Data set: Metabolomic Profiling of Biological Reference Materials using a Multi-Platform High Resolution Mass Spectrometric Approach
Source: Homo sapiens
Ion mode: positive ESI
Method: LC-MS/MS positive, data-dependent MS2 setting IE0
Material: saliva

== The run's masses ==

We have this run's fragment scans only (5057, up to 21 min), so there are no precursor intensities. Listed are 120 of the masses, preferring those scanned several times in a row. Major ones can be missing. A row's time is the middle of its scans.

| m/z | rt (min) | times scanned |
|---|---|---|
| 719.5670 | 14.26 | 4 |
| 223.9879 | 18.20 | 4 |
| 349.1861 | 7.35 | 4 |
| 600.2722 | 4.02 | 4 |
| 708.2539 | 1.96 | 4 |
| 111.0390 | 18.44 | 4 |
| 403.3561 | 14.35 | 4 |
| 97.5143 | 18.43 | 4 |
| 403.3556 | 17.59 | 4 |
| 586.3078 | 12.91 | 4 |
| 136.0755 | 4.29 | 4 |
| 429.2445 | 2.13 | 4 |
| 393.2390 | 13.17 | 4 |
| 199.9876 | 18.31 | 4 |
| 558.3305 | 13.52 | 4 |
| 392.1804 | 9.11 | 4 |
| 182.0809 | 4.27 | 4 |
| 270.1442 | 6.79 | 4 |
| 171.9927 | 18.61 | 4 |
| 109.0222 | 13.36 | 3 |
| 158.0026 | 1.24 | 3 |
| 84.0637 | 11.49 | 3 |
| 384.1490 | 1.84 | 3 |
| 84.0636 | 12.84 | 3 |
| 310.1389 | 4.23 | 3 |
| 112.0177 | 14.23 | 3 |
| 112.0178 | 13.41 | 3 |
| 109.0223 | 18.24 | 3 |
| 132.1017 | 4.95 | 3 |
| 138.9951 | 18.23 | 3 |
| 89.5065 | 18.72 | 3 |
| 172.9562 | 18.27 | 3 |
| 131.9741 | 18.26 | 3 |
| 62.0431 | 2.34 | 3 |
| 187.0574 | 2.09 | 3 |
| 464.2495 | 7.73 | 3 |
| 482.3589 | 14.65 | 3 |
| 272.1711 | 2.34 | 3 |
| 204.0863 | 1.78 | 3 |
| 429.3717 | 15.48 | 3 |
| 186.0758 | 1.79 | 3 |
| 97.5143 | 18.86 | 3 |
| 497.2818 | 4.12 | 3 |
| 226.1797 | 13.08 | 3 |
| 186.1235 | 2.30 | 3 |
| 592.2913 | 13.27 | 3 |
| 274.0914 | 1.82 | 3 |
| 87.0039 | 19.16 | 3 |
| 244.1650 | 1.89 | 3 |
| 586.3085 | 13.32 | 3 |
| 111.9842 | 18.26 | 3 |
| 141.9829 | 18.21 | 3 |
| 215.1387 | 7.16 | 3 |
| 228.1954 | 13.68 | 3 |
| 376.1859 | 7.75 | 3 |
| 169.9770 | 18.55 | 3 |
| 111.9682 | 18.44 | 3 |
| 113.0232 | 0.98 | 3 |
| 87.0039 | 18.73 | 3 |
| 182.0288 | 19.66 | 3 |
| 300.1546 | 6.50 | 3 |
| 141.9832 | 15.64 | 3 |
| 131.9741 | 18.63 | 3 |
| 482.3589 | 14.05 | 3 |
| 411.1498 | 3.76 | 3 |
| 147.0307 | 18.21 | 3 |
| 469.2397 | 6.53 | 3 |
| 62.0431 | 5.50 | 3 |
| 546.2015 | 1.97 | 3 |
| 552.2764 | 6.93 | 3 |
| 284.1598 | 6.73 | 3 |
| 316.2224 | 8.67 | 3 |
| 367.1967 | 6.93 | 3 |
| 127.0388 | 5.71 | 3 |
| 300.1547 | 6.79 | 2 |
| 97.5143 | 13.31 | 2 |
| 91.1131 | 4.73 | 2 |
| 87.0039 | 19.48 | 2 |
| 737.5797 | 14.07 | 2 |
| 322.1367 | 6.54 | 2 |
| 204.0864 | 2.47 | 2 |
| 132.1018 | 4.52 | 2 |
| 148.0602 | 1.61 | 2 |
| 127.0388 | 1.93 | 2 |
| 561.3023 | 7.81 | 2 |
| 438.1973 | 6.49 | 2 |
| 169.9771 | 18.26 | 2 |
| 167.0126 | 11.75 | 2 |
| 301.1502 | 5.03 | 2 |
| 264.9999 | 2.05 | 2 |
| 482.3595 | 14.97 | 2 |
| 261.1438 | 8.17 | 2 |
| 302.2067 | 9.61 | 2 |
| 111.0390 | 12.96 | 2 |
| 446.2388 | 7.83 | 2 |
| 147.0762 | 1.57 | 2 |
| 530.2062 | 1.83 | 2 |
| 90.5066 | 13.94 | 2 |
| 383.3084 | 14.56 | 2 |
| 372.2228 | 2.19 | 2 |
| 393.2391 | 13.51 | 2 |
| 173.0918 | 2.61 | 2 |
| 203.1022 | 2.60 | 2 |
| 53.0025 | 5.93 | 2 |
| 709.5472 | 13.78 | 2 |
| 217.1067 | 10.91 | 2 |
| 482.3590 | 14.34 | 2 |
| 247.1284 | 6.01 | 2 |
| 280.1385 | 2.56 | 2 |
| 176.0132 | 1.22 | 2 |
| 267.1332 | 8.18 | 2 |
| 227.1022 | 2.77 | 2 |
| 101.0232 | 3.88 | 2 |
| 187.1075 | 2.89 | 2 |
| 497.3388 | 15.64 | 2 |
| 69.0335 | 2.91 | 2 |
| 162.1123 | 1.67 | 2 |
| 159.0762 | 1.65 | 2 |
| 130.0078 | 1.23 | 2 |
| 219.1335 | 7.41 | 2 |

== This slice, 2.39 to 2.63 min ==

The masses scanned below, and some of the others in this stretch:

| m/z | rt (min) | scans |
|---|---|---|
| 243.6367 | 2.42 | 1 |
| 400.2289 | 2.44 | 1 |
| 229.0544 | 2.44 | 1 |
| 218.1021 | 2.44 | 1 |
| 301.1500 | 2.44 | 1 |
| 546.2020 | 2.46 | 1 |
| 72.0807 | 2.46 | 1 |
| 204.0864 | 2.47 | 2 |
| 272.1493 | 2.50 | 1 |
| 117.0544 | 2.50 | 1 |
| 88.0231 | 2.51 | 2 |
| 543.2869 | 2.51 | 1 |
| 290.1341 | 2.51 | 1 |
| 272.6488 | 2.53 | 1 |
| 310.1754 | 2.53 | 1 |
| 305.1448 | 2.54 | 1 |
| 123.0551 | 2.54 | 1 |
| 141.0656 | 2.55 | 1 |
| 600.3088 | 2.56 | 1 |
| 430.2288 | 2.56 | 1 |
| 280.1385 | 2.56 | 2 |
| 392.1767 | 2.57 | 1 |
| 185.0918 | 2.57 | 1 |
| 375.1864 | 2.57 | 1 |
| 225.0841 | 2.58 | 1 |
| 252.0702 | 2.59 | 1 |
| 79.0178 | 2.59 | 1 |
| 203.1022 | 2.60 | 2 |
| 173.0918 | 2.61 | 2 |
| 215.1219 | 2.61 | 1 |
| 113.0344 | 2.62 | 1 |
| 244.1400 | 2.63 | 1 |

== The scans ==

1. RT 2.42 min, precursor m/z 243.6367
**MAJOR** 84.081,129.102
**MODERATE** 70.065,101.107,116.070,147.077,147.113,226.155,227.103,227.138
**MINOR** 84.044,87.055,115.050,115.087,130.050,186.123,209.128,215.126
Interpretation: Unknown.

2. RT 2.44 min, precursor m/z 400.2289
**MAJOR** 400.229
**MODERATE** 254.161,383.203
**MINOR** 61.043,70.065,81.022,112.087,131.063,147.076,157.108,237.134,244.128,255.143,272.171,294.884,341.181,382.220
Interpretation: Ion C16H30N7O5+, likely [M+H]+ of C16H29N7O5; structure open. Confidence 0.99. Class: Polypeptides.
Candidates for C16H29N7O5 [M+H]+, with the chance of each:
  49% Arg-Pro-Gln, NC(=O)CCC(NC(=O)C1CCCN1C(=O)C(N)CCCN=C(N)N)C(=O)O
  51% something else
Annotated peaks:
  400.229 C16H30N7O5+ precursor
  383.203 C16H27N6O5+ loss of NH3
  382.220 C16H28N7O4+ loss of H2O
  341.181 C15H25N4O5+ loss of CH5N3
  272.171 C11H22N5O3+
  255.143 C9H17N7O2+•
  254.161 C11H20N5O2+
  244.128 C10H18N3O4+
  237.134 C11H17N4O2+
  157.108 C6H13N4O+
  147.076 C5H11N2O3+
  112.087 C5H10N3+
  70.065 C4H8N+

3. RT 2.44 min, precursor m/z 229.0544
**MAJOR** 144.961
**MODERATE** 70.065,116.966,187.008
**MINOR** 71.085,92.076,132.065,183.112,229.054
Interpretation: Neutral losses: C3H6 to 187.008.

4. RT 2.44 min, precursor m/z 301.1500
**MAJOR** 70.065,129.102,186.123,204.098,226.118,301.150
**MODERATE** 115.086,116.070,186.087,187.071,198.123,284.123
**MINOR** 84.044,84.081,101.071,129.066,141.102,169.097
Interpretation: Ion C12H21N4O5+, likely [M+H]+ of C12H20N4O5; structure open. Confidence 0.99.
Candidates for C12H20N4O5 [M+H]+, with the chance of each:
  28% Pro-Gln-Gly, NC(=O)CCC(NC(=O)C1CCCN1)C(=O)NCC(=O)O
  72% something else
Annotated peaks:
  301.150 C12H21N4O5+ precursor
  284.123 C12H18N3O5+ loss of NH3
  226.118 C10H16N3O3+ loss of C2H5NO2
  204.098 C7H14N3O4+ loss of C5H7NO
  198.123 C9H16N3O2+
  187.071 C7H11N2O4+
  186.123 C8H16N3O2+
  186.087 C7H12N3O3+
  169.097 C8H13N2O2+
  141.102 C7H13N2O+
  129.102 C6H13N2O+
  116.070 C5H10NO2+
  115.086 C5H11N2O+
  70.065 C4H8N+

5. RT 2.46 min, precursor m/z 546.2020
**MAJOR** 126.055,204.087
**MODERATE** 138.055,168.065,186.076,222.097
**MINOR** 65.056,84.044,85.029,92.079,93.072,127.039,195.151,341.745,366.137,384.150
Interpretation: [M+H]+ of C20H35NO16; a weak lead is beta-Galp-(1->4)-Glcp-(1->3)-GalpNAc, CC(=O)NC1C(O)OC(CO)C(O)C1OC1OC(CO)C(OC2OC(CO)C(O)C(O)C2O)C(O)C1O or something close to it. Confidence 0.52.
Annotated peaks:
  222.097 C8H16NO6+
  204.087 C8H14NO5+
  186.076 C8H12NO4+
  168.065 C8H10NO3+
  138.055 C7H8NO2+
  126.055 C6H8NO2+
  85.029 C4H5O2+
  84.044 C4H6NO+

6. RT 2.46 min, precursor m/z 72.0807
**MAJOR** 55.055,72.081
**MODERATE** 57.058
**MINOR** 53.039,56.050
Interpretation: The ion is C4H10N+. Confidence 1.00.
Annotated peaks:
  72.081 C4H10N+ precursor
  56.050 C3H6N+ loss of CH4
  55.055 C4H7+ loss of NH3

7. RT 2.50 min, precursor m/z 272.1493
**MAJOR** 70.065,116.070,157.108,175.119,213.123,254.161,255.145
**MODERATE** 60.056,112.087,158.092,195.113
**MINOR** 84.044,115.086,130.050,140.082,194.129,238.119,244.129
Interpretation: By mass alone: 157.108 C6H13N4O+, 140.082 C6H10N3O+, 130.050 C5H8NO3+, 116.070 C5H10NO2+, 115.086 C5H11N2O+, 112.087 C5H10N3+, 84.044 C4H6NO+, 70.065 C4H8N+. Often a marker: 70.065 (proline immonium); isomers are possible.

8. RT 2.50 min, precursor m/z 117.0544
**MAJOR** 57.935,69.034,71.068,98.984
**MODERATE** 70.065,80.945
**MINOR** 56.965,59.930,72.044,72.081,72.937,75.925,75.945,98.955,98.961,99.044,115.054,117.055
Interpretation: By mass alone: 99.044 C5H7O2+, 69.034 C4H5O+.

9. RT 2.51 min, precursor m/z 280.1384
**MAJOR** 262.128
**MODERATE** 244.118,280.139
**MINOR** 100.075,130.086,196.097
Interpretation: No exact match. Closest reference: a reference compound, CC(CO)NC(C=O)C(O)C(O)C(O)CO ([M+H]+ 238.1285), shifted by +42.0106 (+C2H2O). Ion C11H22NO7+, neutral C11H21NO7. The scaffold is a hypothesis.
Annotated peaks:
  280.139 C11H22NO7+ precursor
  262.128 C11H20NO6+ loss of H2O
  244.118 C11H18NO5+ loss of 2 H2O
  196.097 C10H14NO3+
  130.086 C6H12NO2+
  100.075 C5H10NO+

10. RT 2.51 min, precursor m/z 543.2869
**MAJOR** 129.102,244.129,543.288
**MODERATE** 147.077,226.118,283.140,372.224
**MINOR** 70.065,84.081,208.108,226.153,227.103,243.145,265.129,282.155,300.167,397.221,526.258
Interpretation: Candidate ion formulas, none certain: C22H39N8O8+, score 0.64; C20H38F3N8O6+, score 0.26; C21H43N4O12+, score 0.11. If right, neutral C22H38N8O8, [M+H]+. If C22H39N8O8+: peaks explained: 372.224 C16H30N5O5+, 300.167 C12H22N5O4+, 283.140 C12H19N4O4+, 244.129 C10H18N3O4+, 226.118 C10H16N3O3+, 147.077 C5H11N2O3+, 129.102 C6H13N2O+, 84.081 C5H10N+, 70.065 C4H8N+.

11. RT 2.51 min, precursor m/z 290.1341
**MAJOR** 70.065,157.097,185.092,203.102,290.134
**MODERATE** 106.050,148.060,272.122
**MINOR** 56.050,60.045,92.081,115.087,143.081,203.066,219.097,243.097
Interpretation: Ion C11H20N3O6+, likely [M+H]+ of C11H19N3O6; structure open. Confidence 0.97. Class: Polypeptides.
Candidates for C11H19N3O6 [M+H]+, with the chance of each:
  41% Ser-Pro-Ser, NC(CO)C(=O)N1CCCC1C(=O)NC(CO)C(=O)O
  3% Pro-Ser-Ser, O=C(O)C(CO)NC(=O)C(CO)NC(=O)C1CCCN1
  56% something else
Annotated peaks:
  290.134 C11H20N3O6+ precursor
  243.097 C10H15N2O5+ loss of CH5NO
  219.097 C8H15N2O5+ loss of C3H5NO
  203.102 C8H15N2O4+ loss of C3H5NO2
  203.066 C7H11N2O5+ loss of C4H9NO
  185.092 C8H13N2O3+
  157.097 C7H13N2O2+
  148.060 C5H10NO4+
  143.081 C6H11N2O2+
  115.087 C5H11N2O+
  106.050 C3H8NO3+
  70.065 C4H8N+
  60.045 C2H6NO+

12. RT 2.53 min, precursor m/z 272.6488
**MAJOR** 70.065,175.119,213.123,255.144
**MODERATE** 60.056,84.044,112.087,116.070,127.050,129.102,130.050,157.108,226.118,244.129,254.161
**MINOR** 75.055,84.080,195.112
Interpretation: By mass alone: 70.065 C4H8N+. Often a marker: 70.065 (proline immonium); isomers are possible.

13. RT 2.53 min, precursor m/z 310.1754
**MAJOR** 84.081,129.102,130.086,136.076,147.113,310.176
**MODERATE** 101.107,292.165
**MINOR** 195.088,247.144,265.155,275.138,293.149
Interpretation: [M+H]+ of C15H23N3O4; a weak lead is tyrosyllysine, NCCCCC(NC(=O)C(N)Cc1ccc(O)cc1)C(=O)O or something close to it. Confidence 0.58. Class: Carboxylic acids and derivatives.
Annotated peaks:
  310.176 C15H24N3O4+ precursor
  293.149 C15H21N2O4+ loss of NH3
  292.165 C15H22N3O3+ loss of H2O
  275.138 C15H19N2O3+ loss of H2O + NH3
  265.155 C14H21N2O3+ loss of CH3NO
  247.144 C14H19N2O2+ loss of CH5NO2
  147.113 C6H15N2O2+
  136.076 C8H10NO+
  130.086 C6H12NO2+
  129.102 C6H13N2O+
  101.107 C5H13N2+
  84.081 C5H10N+

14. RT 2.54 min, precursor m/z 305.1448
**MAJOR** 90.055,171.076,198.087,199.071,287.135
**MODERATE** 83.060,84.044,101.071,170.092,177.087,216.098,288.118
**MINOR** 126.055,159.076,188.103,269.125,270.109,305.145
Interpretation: Ion C11H21N4O6+, likely [M+H]+ of C11H20N4O6; structure open. Confidence 1.00.
Candidates for C11H20N4O6 [M+H]+, with the chance of each:
  44% Gln-Ser-Ala, CC(NC(=O)C(CO)NC(=O)C(N)CCC(N)=O)C(=O)O
  56% something else
Annotated peaks:
  305.145 C11H21N4O6+ precursor
  288.118 C11H18N3O6+ loss of NH3
  287.135 C11H19N4O5+ loss of H2O
  270.109 C11H16N3O5+ loss of H2O + NH3
  269.125 C11H17N4O4+ loss of 2 H2O
  216.098 C8H14N3O4+ loss of C3H7NO2
  199.071 C8H11N2O4+
  198.087 C8H12N3O3+
  188.103 C7H14N3O3+
  177.087 C6H13N2O4+
  171.076 C7H11N2O3+
  170.092 C7H12N3O2+
  159.076 C6H11N2O3+
  126.055 C6H8NO2+
  101.071 C4H9N2O+
  90.055 C3H8NO2+
  84.044 C4H6NO+
  83.060 C4H7N2+

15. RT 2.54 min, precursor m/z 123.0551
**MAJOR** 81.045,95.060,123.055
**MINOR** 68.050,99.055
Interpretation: The ion is C6H7N2O+. Confidence 1.00. Class: Azoles.
Annotated peaks:
  123.055 C6H7N2O+ precursor
  95.060 C5H7N2+ loss of CO
  81.045 C4H5N2+ loss of C2H2O

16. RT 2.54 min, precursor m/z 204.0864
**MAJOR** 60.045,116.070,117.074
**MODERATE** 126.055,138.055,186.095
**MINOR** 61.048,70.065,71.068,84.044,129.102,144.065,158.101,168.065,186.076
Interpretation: The ion is C8H14NO5+. Confidence 0.99.
Candidates, with the chance of each:
  26% N-acetylglucosamine, CC(=O)NC1C(O)OC(CO)C(O)C1O as [M+H-H2O]+
  5% CC(=O)NC1=C(O)C(O)C(CO)OC1 as [M+H]+
  4% CC(=O)NC1C2OCC(O2)C(O)C1O as [M+H]+
  65% something else
Annotated peaks:
  168.065 C8H10NO3+ loss of 2 H2O
  144.065 C6H10NO3+ loss of C2H4O2
  138.055 C7H8NO2+
  126.055 C6H8NO2+ loss of C2H6O3
  116.070 C5H10NO2+ loss of C3H4O3
  84.044 C4H6NO+
  70.065 C4H8N+
  60.045 C2H6NO+

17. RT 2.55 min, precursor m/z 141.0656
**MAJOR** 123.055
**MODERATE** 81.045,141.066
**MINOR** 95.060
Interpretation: Tentatively imidazole propionate, O=C(O)CCc1c[nH]cn1 (C6H8N2O2, [M+H]+). Confidence 0.53. Class: Azoles.
Candidates for C6H8N2O2 [M+H]+, with the chance of each:
  53% imidazole propionate, O=C(O)CCc1c[nH]cn1
  5% 2-(1,2-dihydropyrazin-2-yl)acetic acid, O=C(O)CC1C=NC=CN1
  42% something else
Annotated peaks:
  141.066 C6H9N2O2+ precursor
  123.055 C6H7N2O+ loss of H2O
  95.060 C5H7N2+ loss of CH2O2
  81.045 C4H5N2+ loss of C2H4O2

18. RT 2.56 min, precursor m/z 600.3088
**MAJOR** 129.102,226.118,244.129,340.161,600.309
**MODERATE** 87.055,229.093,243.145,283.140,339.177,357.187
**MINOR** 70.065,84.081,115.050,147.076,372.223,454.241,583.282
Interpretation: By mass alone: 147.076 C5H11N2O3+, 129.102 C6H13N2O+, 115.050 C4H7N2O2+, 87.055 C3H7N2O+, 84.081 C5H10N+, 70.065 C4H8N+. Candidate ion formulas, none certain: C23H46N5O13+, score 0.44.

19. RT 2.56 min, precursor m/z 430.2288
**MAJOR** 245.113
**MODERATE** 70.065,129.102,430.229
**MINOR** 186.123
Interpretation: Ion C18H32N5O7+, likely [M+H]+ of C18H31N5O7; structure open. Confidence 0.98. Class: Polypeptides.
Candidates for C18H31N5O7 [M+H]+, with the chance of each:
  19% NCCCCC(NC(=O)CN)C(=O)N1CCCC1C(=O)NC(CCC(=O)O)C(=O)O (in silico)
  81% something else
Annotated peaks:
  430.229 C18H32N5O7+ precursor
  245.113 C10H17N2O5+
  186.123 C8H16N3O2+
  129.102 C6H13N2O+
  70.065 C4H8N+

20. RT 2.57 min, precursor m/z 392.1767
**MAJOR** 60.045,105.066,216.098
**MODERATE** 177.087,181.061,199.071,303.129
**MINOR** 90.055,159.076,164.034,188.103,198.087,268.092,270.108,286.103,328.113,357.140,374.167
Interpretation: Ion C14H26N5O8+, likely [M+H]+ of C14H25N5O8; structure open. Confidence 1.00. Class: Polypeptides.
Candidates for C14H25N5O8 [M+H]+, with the chance of each:
  24% CC(NC(=O)C(CO)NC(=O)C(CCC(N)=O)NC(=O)C(N)CO)C(=O)O (in silico)
  76% something else
Annotated peaks:
  374.167 C14H24N5O7+ loss of H2O
  328.113 C13H18N3O7+
  303.129 C11H19N4O6+ loss of C3H7NO2
  286.103 C11H16N3O6+
  268.092 C11H14N3O5+
  216.098 C8H14N3O4+
  199.071 C8H11N2O4+
  198.087 C8H12N3O3+
  188.103 C7H14N3O3+
  181.061 C8H9N2O3+
  177.087 C6H13N2O4+
  159.076 C6H11N2O3+
  105.066 C3H9N2O2+
  90.055 C3H8NO2+
  60.045 C2H6NO+

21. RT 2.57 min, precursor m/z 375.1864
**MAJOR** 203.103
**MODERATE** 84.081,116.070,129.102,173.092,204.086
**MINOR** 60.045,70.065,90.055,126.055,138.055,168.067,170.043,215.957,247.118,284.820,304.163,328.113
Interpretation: Candidate ion formulas, none certain: C15H27N4O7+, score 0.50. If right, neutral C15H26N4O7, [M+H]+. If C15H27N4O7+: assigned ions: 247.118 C11H19O6+, 204.086 C8H14NO5+, 203.103 C8H15N2O4+, 173.092 C7H13N2O3+, 138.055 C7H8NO2+, 129.102 C6H13N2O+, 126.055 C6H8NO2+, 116.070 C5H10NO2+, 90.055 C3H8NO2+, 84.081 C5H10N+, 70.065 C4H8N+, 60.045 C2H6NO+.

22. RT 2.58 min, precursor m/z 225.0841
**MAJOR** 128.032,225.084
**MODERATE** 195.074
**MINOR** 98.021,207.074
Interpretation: Neutral losses: CH2O to 195.074. Candidate ion formulas, none certain: C8H14N2NaO4+, score 0.22.

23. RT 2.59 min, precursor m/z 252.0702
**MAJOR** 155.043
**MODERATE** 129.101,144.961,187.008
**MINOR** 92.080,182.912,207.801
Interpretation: Best ion formula, uncertain: C7H11N5NaO4+. Another ion of the same compound would help confirm this. Confidence 0.74.
Annotated peaks:
  155.043 C4H8N2NaO3+ loss of C3H3N3O

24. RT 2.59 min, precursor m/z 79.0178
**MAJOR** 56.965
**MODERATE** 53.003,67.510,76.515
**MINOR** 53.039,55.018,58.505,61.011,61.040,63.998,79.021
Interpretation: The ion is C5H3O+. Possibly formed in the source. Much of the strong signal is not assigned to this ion.

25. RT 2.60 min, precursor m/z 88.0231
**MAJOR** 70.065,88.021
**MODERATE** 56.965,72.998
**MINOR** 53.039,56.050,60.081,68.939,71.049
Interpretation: By mass alone: 56.050 C3H6N+.

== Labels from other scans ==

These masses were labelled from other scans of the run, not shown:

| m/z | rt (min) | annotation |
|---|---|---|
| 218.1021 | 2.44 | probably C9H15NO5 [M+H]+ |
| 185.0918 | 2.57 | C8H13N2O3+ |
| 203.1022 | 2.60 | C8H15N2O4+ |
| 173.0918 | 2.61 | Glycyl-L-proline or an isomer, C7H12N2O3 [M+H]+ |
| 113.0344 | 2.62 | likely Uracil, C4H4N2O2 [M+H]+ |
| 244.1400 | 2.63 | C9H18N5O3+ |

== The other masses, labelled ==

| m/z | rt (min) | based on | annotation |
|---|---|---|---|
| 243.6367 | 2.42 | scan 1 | unassigned |
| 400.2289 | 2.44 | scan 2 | probably C16H29N7O5 [M+H]+ |
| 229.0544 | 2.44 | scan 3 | unassigned |
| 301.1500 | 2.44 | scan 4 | probably C12H20N4O5 [M+H]+ |
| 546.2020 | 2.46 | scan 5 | tentatively beta-Galp-(1->4)-Glcp-(1->3)-GalpNAc or an isomer, C20H35NO16 [M+H]+ |
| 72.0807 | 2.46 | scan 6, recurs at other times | C4H10N+ (perhaps background, or a peak's tail) |
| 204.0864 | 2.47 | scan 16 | C8H14NO5+ |
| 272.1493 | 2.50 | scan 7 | unassigned |
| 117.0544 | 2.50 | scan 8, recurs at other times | unassigned (perhaps background, or a peak's tail) |
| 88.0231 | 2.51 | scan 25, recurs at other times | unassigned (perhaps background, or a peak's tail) |
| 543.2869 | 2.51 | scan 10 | unassigned |
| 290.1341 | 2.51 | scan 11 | probably C11H19N3O6 [M+H]+ |
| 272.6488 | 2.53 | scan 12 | unassigned |
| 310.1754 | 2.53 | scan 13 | tentatively tyrosyllysine or an isomer, C15H23N3O4 [M+H]+ |
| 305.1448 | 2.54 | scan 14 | probably C11H20N4O6 [M+H]+ |
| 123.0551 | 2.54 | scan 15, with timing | probably [M+H-H2O]+ of the molecule that gives 141.0656 (tentatively imidazole propionate) |
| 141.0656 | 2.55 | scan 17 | tentatively imidazole propionate, C6H8N2O2 [M+H]+ |
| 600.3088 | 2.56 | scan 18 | unassigned |
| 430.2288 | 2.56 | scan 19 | probably C18H31N5O7 [M+H]+ |
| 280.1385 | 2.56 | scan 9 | probably C11H21NO7 [M+H]+ |
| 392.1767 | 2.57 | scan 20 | probably C14H25N5O8 [M+H]+ |
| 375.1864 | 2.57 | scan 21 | unassigned |
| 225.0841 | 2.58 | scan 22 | unassigned |
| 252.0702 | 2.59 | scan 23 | tentatively C7H11N5NaO4+ |
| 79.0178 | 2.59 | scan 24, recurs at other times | probably C5H3O+ (the spectrum may be mixed) (perhaps background, or a peak's tail) |
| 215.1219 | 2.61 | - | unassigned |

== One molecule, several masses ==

- At 2.55 min, 2 masses probably come from one molecule, tentatively imidazole propionate (C6H8N2O2): 141.0656 [M+H]+ and 123.0551 [M+H-H2O]+.